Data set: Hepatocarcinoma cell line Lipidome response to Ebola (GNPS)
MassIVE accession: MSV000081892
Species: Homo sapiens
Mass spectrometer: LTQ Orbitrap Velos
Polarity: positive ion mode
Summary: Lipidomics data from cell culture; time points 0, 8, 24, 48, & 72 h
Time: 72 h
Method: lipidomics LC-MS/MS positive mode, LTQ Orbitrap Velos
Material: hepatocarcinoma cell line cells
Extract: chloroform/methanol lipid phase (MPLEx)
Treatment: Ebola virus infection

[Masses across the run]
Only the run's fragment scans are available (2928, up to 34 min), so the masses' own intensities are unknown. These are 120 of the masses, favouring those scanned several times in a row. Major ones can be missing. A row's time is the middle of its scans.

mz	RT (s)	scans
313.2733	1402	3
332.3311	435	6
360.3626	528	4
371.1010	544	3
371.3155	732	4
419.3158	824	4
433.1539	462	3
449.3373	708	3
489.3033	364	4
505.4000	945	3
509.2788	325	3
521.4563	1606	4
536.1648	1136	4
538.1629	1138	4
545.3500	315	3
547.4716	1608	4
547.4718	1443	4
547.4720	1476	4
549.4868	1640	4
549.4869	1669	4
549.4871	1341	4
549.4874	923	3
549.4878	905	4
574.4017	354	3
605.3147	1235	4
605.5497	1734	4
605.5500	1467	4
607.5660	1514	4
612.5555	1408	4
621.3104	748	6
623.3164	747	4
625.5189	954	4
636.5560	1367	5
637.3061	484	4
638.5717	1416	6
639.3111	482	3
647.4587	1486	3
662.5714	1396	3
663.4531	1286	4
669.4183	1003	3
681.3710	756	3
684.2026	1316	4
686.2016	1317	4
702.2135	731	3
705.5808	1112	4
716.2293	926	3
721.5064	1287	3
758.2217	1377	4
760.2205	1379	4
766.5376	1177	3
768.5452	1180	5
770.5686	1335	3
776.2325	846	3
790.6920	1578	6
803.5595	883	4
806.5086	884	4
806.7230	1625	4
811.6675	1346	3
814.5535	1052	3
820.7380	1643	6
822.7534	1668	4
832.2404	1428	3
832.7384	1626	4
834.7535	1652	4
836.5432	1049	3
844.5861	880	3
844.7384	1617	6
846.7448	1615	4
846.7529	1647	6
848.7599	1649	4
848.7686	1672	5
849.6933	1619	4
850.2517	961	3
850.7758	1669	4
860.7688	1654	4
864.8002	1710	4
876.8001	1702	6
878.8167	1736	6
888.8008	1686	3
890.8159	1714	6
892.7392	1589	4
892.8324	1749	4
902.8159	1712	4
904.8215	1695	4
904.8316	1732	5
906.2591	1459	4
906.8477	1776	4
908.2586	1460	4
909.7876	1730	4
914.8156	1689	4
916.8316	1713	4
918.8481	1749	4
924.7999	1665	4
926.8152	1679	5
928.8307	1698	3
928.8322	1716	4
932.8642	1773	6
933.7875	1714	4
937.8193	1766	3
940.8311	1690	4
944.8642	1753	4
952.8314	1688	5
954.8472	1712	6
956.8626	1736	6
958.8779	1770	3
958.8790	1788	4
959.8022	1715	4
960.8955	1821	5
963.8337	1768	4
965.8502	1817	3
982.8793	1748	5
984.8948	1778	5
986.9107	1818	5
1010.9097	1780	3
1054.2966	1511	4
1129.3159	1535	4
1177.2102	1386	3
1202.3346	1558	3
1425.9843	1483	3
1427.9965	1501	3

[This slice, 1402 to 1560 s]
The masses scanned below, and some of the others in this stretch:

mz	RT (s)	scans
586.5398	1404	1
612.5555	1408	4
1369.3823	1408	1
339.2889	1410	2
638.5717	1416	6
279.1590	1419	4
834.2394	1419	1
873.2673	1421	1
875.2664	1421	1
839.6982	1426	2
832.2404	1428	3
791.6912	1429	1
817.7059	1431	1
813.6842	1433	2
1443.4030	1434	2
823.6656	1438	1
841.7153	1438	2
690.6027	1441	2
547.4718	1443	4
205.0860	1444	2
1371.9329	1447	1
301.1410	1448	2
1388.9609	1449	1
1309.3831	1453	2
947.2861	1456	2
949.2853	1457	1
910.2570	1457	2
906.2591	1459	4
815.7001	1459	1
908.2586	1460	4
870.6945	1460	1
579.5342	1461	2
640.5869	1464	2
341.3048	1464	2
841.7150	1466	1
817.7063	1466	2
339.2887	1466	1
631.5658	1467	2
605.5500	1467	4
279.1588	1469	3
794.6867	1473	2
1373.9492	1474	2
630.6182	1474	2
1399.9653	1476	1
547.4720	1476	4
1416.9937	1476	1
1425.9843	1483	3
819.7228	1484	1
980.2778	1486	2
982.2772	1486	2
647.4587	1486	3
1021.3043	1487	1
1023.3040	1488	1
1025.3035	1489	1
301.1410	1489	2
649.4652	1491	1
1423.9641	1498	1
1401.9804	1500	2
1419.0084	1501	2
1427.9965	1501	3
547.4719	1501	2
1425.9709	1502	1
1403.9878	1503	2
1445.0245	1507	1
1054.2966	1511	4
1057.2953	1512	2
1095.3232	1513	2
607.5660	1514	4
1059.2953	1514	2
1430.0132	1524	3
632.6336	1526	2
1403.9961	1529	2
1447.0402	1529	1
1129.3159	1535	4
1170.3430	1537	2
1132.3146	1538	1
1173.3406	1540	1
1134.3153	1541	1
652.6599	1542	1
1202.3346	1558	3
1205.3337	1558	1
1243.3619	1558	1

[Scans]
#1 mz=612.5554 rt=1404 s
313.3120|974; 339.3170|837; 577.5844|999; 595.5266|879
Ion formula probably C37H74NO5+. This scan alone may not settle the call.

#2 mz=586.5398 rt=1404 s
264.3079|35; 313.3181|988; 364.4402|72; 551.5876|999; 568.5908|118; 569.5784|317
Ion formula probably C35H72NO5+. This scan alone may not settle the call. Some main peaks are unassigned, so the spectrum may be mixed.

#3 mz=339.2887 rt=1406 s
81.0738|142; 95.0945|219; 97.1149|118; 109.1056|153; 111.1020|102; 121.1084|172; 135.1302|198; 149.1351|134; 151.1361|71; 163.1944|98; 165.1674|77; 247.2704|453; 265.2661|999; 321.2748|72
Ion formula probably C21H39O3+. This scan alone may not settle the call. Some main peaks are unassigned, so the spectrum may be mixed.

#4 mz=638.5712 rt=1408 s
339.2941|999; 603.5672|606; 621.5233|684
Ion formula probably C39H76NO5+. Some main peaks are unassigned, so the spectrum may be mixed.

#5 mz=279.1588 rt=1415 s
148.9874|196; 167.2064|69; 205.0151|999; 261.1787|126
The ion is C16H23O4+. This scan alone may not settle the call. Some main peaks are unassigned, so the spectrum may be mixed.

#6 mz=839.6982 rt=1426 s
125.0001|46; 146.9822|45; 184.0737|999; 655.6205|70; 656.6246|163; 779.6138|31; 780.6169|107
Probably SM 44:3;O2, C49H95N2O6P, as [M+H]+. This scan alone may not settle the call.

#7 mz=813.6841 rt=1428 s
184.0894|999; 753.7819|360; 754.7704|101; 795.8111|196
Tentatively the lipid SM 42:2;O2 (C47H93N2O6P, [M+H]+).

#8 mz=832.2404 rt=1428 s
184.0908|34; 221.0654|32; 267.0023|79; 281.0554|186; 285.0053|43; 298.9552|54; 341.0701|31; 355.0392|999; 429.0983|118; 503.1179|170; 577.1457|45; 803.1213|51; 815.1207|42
Reads as siloxane background ion. This scan alone may not settle the call.

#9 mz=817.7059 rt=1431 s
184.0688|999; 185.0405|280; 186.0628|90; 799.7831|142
Ion formula probably C47H96N2O6P+. The selected precursor is its M+2 isotope peak.

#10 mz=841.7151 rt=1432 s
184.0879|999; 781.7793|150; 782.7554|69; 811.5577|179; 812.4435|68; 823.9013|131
Ion formula probably C49H98N2O6P+.

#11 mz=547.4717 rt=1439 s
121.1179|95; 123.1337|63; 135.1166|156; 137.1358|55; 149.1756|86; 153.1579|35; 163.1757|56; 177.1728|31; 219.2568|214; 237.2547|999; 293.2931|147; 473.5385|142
Ion formula probably C35H63O4+. This scan alone may not settle the call. Some main peaks are unassigned, so the spectrum may be mixed.

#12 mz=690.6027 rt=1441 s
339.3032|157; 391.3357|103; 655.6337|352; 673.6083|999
Ion formula probably C43H80NO5+. Some main peaks are unassigned, so the spectrum may be mixed.

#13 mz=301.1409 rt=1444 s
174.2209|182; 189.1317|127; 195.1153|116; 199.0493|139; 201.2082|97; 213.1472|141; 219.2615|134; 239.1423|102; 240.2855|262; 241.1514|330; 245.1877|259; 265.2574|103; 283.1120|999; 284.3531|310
Ion formula probably C16H22NaO4+. This scan alone may not settle the call. Some main peaks are unassigned, so the spectrum may be mixed.

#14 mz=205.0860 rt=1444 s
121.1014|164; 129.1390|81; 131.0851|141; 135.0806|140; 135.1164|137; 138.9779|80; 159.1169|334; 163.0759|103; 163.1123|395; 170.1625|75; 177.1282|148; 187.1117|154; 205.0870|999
Precursor loses C2H2O to 163.0759, C2H2O3 to 131.0851. The ion is C12H13O3+. This scan alone may not settle the call.

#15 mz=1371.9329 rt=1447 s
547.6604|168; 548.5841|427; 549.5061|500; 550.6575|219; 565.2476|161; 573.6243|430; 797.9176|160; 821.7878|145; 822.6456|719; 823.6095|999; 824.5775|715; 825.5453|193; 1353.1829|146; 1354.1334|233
Ion formula probably C75H137O17P2+. Another ion of the same compound would help confirm this. Some main peaks are unassigned, so the spectrum may be mixed.

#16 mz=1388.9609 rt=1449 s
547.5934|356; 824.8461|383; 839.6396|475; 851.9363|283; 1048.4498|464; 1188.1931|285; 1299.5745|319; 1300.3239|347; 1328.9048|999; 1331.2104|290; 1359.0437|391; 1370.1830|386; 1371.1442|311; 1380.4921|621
Ion formula probably C75H140NO17P2+. Another ion of the same compound would help confirm this.

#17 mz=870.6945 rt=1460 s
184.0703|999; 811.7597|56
The ion is C50H97NO8P+.

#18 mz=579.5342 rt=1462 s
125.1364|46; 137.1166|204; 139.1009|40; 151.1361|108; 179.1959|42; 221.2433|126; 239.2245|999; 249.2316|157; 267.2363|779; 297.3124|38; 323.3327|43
The ion is C37H71O4+. This scan alone may not settle the call.

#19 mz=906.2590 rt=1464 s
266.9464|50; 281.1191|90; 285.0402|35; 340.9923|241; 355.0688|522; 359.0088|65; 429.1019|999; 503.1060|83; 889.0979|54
Reads as siloxane background ion. This scan alone may not settle the call.

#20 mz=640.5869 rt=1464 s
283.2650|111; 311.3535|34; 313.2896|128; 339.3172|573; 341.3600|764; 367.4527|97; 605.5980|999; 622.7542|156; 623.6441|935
The ion is C39H78NO5+. This scan alone may not settle the call. Some main peaks are unassigned, so the spectrum may be mixed.

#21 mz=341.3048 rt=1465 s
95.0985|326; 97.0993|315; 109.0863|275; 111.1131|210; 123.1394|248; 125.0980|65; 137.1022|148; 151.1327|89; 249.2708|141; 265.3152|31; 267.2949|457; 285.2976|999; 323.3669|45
The ion is C21H41O3+. This scan alone may not settle the call. Some main peaks are unassigned, so the spectrum may be mixed.

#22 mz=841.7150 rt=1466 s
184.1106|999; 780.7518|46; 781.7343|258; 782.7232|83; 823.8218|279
Ion formula probably C49H98N2O6P+. Likely class: Sphingolipids.

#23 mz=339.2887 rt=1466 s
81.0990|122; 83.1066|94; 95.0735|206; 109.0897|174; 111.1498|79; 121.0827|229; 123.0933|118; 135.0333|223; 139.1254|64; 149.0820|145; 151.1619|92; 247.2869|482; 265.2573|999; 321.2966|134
The ion is C21H39O3+. This scan alone may not settle the call. Some main peaks are unassigned, so the spectrum may be mixed.

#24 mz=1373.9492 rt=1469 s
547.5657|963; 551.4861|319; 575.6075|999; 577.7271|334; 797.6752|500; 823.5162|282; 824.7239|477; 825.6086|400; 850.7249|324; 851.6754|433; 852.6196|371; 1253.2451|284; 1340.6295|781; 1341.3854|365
Ion formula probably C75H139O17P2+. Another ion of the same compound would help confirm this. Some main peaks are unassigned, so the spectrum may be mixed.

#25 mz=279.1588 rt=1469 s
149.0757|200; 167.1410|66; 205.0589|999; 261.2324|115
The ion is C16H23O4+. This scan alone may not settle the call. Some main peaks are unassigned, so the spectrum may be mixed.

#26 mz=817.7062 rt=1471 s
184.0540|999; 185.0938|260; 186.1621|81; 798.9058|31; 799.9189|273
Ion formula probably C47H96N2O6P+. The selected precursor is its M+2 isotope peak.

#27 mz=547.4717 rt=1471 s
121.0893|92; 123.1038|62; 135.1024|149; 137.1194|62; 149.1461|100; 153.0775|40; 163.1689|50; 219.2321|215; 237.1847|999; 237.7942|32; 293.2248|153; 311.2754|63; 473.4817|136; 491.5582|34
Ion C35H63O4+, likely [M+H-H2O]+ of C35H64O5; structure open. This scan alone may not settle the call.

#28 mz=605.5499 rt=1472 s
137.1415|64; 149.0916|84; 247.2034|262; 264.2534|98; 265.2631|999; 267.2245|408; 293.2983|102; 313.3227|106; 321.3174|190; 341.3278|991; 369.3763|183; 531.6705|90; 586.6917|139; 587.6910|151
Ion formula probably C39H73O4+. Some main peaks are unassigned, so the spectrum may be mixed.

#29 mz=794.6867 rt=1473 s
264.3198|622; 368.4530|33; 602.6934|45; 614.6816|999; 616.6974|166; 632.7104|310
The ion is C48H92NO7+. This scan alone may not settle the call.

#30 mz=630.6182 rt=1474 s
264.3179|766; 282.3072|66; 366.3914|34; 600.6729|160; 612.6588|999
Reads as inorganic or metal-containing ion.

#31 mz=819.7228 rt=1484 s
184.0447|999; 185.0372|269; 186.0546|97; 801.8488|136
Ion formula probably C47H98N2O6P+. The selected precursor is its M+2 isotope peak.

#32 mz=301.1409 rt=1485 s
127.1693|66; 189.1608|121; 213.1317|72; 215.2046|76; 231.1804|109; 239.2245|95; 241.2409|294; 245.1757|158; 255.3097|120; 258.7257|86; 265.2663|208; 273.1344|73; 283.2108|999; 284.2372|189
The ion is C16H22NaO4+. Another ion of the same compound would help confirm this. Some main peaks are unassigned, so the spectrum may be mixed.

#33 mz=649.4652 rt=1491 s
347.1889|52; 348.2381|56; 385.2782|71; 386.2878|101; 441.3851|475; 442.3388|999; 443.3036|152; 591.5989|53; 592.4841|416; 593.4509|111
Ion formula probably C42H64O3P+. The selected precursor is its M+2 isotope peak.

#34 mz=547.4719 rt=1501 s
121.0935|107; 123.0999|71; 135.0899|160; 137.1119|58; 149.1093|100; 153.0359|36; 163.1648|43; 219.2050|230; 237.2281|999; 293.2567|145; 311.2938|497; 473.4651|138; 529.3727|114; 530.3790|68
Ion formula probably C35H63O4+. Some main peaks are unassigned, so the spectrum may be mixed.

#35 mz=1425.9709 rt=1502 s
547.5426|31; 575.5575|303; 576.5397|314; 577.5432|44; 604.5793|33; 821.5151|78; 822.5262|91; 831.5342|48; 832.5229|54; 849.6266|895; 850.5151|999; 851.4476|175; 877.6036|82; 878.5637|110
Ion formula probably C77H144NaO17P2+. This scan alone may not settle the call. Some main peaks are unassigned, so the spectrum may be mixed.

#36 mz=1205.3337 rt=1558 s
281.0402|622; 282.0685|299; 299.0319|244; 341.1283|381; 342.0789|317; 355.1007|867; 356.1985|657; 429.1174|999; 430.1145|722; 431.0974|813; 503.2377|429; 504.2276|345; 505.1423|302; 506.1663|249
Reads as siloxane background ion. This scan alone may not settle the call.

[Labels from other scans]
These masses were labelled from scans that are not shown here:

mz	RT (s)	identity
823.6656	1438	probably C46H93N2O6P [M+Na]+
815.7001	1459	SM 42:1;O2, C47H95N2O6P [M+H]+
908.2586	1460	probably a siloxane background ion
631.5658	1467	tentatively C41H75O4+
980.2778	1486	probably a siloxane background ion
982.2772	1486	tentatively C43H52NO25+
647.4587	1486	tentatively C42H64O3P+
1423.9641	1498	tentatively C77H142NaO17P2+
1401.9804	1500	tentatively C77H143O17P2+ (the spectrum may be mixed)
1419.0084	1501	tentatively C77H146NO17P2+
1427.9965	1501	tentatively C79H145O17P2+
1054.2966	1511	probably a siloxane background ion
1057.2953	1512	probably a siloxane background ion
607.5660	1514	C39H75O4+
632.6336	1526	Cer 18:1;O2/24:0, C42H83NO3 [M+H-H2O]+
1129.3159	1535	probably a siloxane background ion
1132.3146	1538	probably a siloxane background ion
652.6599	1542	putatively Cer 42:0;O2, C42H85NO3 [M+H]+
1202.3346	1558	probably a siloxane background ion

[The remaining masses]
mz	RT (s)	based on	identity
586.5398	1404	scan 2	tentatively C35H72NO5+ (the spectrum may be mixed)
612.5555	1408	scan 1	tentatively C37H74NO5+
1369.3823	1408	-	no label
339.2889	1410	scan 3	tentatively C21H39O3+ (the spectrum may be mixed)
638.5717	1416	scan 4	tentatively C39H76NO5+ (the spectrum may be mixed)
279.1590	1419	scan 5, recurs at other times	probably C16H23O4+ (the spectrum may be mixed) (perhaps background, or a peak's tail)
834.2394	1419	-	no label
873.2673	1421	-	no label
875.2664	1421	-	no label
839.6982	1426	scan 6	likely SM 44:3;O2, C49H95N2O6P [M+H]+
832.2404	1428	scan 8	probably a siloxane background ion
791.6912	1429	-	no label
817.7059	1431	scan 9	perhaps an isotope peak of C47H96N2O6P+
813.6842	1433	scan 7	tentatively SM 42:2;O2, C47H93N2O6P [M+H]+
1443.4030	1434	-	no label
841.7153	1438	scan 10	tentatively C49H98N2O6P+
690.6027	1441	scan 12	tentatively C43H80NO5+ (the spectrum may be mixed)
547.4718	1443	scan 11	tentatively C35H63O4+ (the spectrum may be mixed)
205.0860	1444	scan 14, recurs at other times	probably C12H13O3+ (perhaps background, or a peak's tail)
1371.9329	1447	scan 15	tentatively C75H137O17P2+ (the spectrum may be mixed)
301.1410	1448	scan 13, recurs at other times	tentatively C16H22NaO4+ (the spectrum may be mixed) (perhaps background, or a peak's tail)
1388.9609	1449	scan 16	tentatively C75H140NO17P2+
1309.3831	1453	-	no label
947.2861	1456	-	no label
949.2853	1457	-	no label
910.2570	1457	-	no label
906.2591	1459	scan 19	probably a siloxane background ion
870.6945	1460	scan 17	probably C50H97NO8P+
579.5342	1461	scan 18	probably C37H71O4+
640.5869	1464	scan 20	probably C39H78NO5+ (the spectrum may be mixed)
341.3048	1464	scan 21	probably C21H41O3+ (the spectrum may be mixed)
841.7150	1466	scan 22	tentatively C49H98N2O6P+
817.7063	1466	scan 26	perhaps an isotope peak of C47H96N2O6P+
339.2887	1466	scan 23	probably C21H39O3+ (the spectrum may be mixed)
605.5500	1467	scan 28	tentatively C39H73O4+ (the spectrum may be mixed)
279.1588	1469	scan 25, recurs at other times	probably C16H23O4+ (the spectrum may be mixed) (perhaps background, or a peak's tail)
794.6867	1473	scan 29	probably C48H92NO7+
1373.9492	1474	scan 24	tentatively C75H139O17P2+ (the spectrum may be mixed)
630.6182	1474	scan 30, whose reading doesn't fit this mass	no label
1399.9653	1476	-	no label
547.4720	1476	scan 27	probably C35H64O5 [M+H-H2O]+
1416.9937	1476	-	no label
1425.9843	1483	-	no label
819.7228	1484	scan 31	perhaps an isotope peak of C47H98N2O6P+
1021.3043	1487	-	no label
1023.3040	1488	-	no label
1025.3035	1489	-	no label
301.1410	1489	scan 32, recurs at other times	probably C16H22NaO4+ (the spectrum may be mixed) (perhaps background, or a peak's tail)
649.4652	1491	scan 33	perhaps an isotope peak of C42H64O3P+
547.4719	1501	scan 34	tentatively C35H63O4+ (the spectrum may be mixed)
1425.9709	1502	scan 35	tentatively C77H144NaO17P2+ (the spectrum may be mixed)
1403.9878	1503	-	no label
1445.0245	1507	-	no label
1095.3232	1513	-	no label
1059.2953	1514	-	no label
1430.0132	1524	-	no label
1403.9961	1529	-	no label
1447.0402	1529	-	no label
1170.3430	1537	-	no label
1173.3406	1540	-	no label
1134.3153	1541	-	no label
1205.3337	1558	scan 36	probably a siloxane background ion
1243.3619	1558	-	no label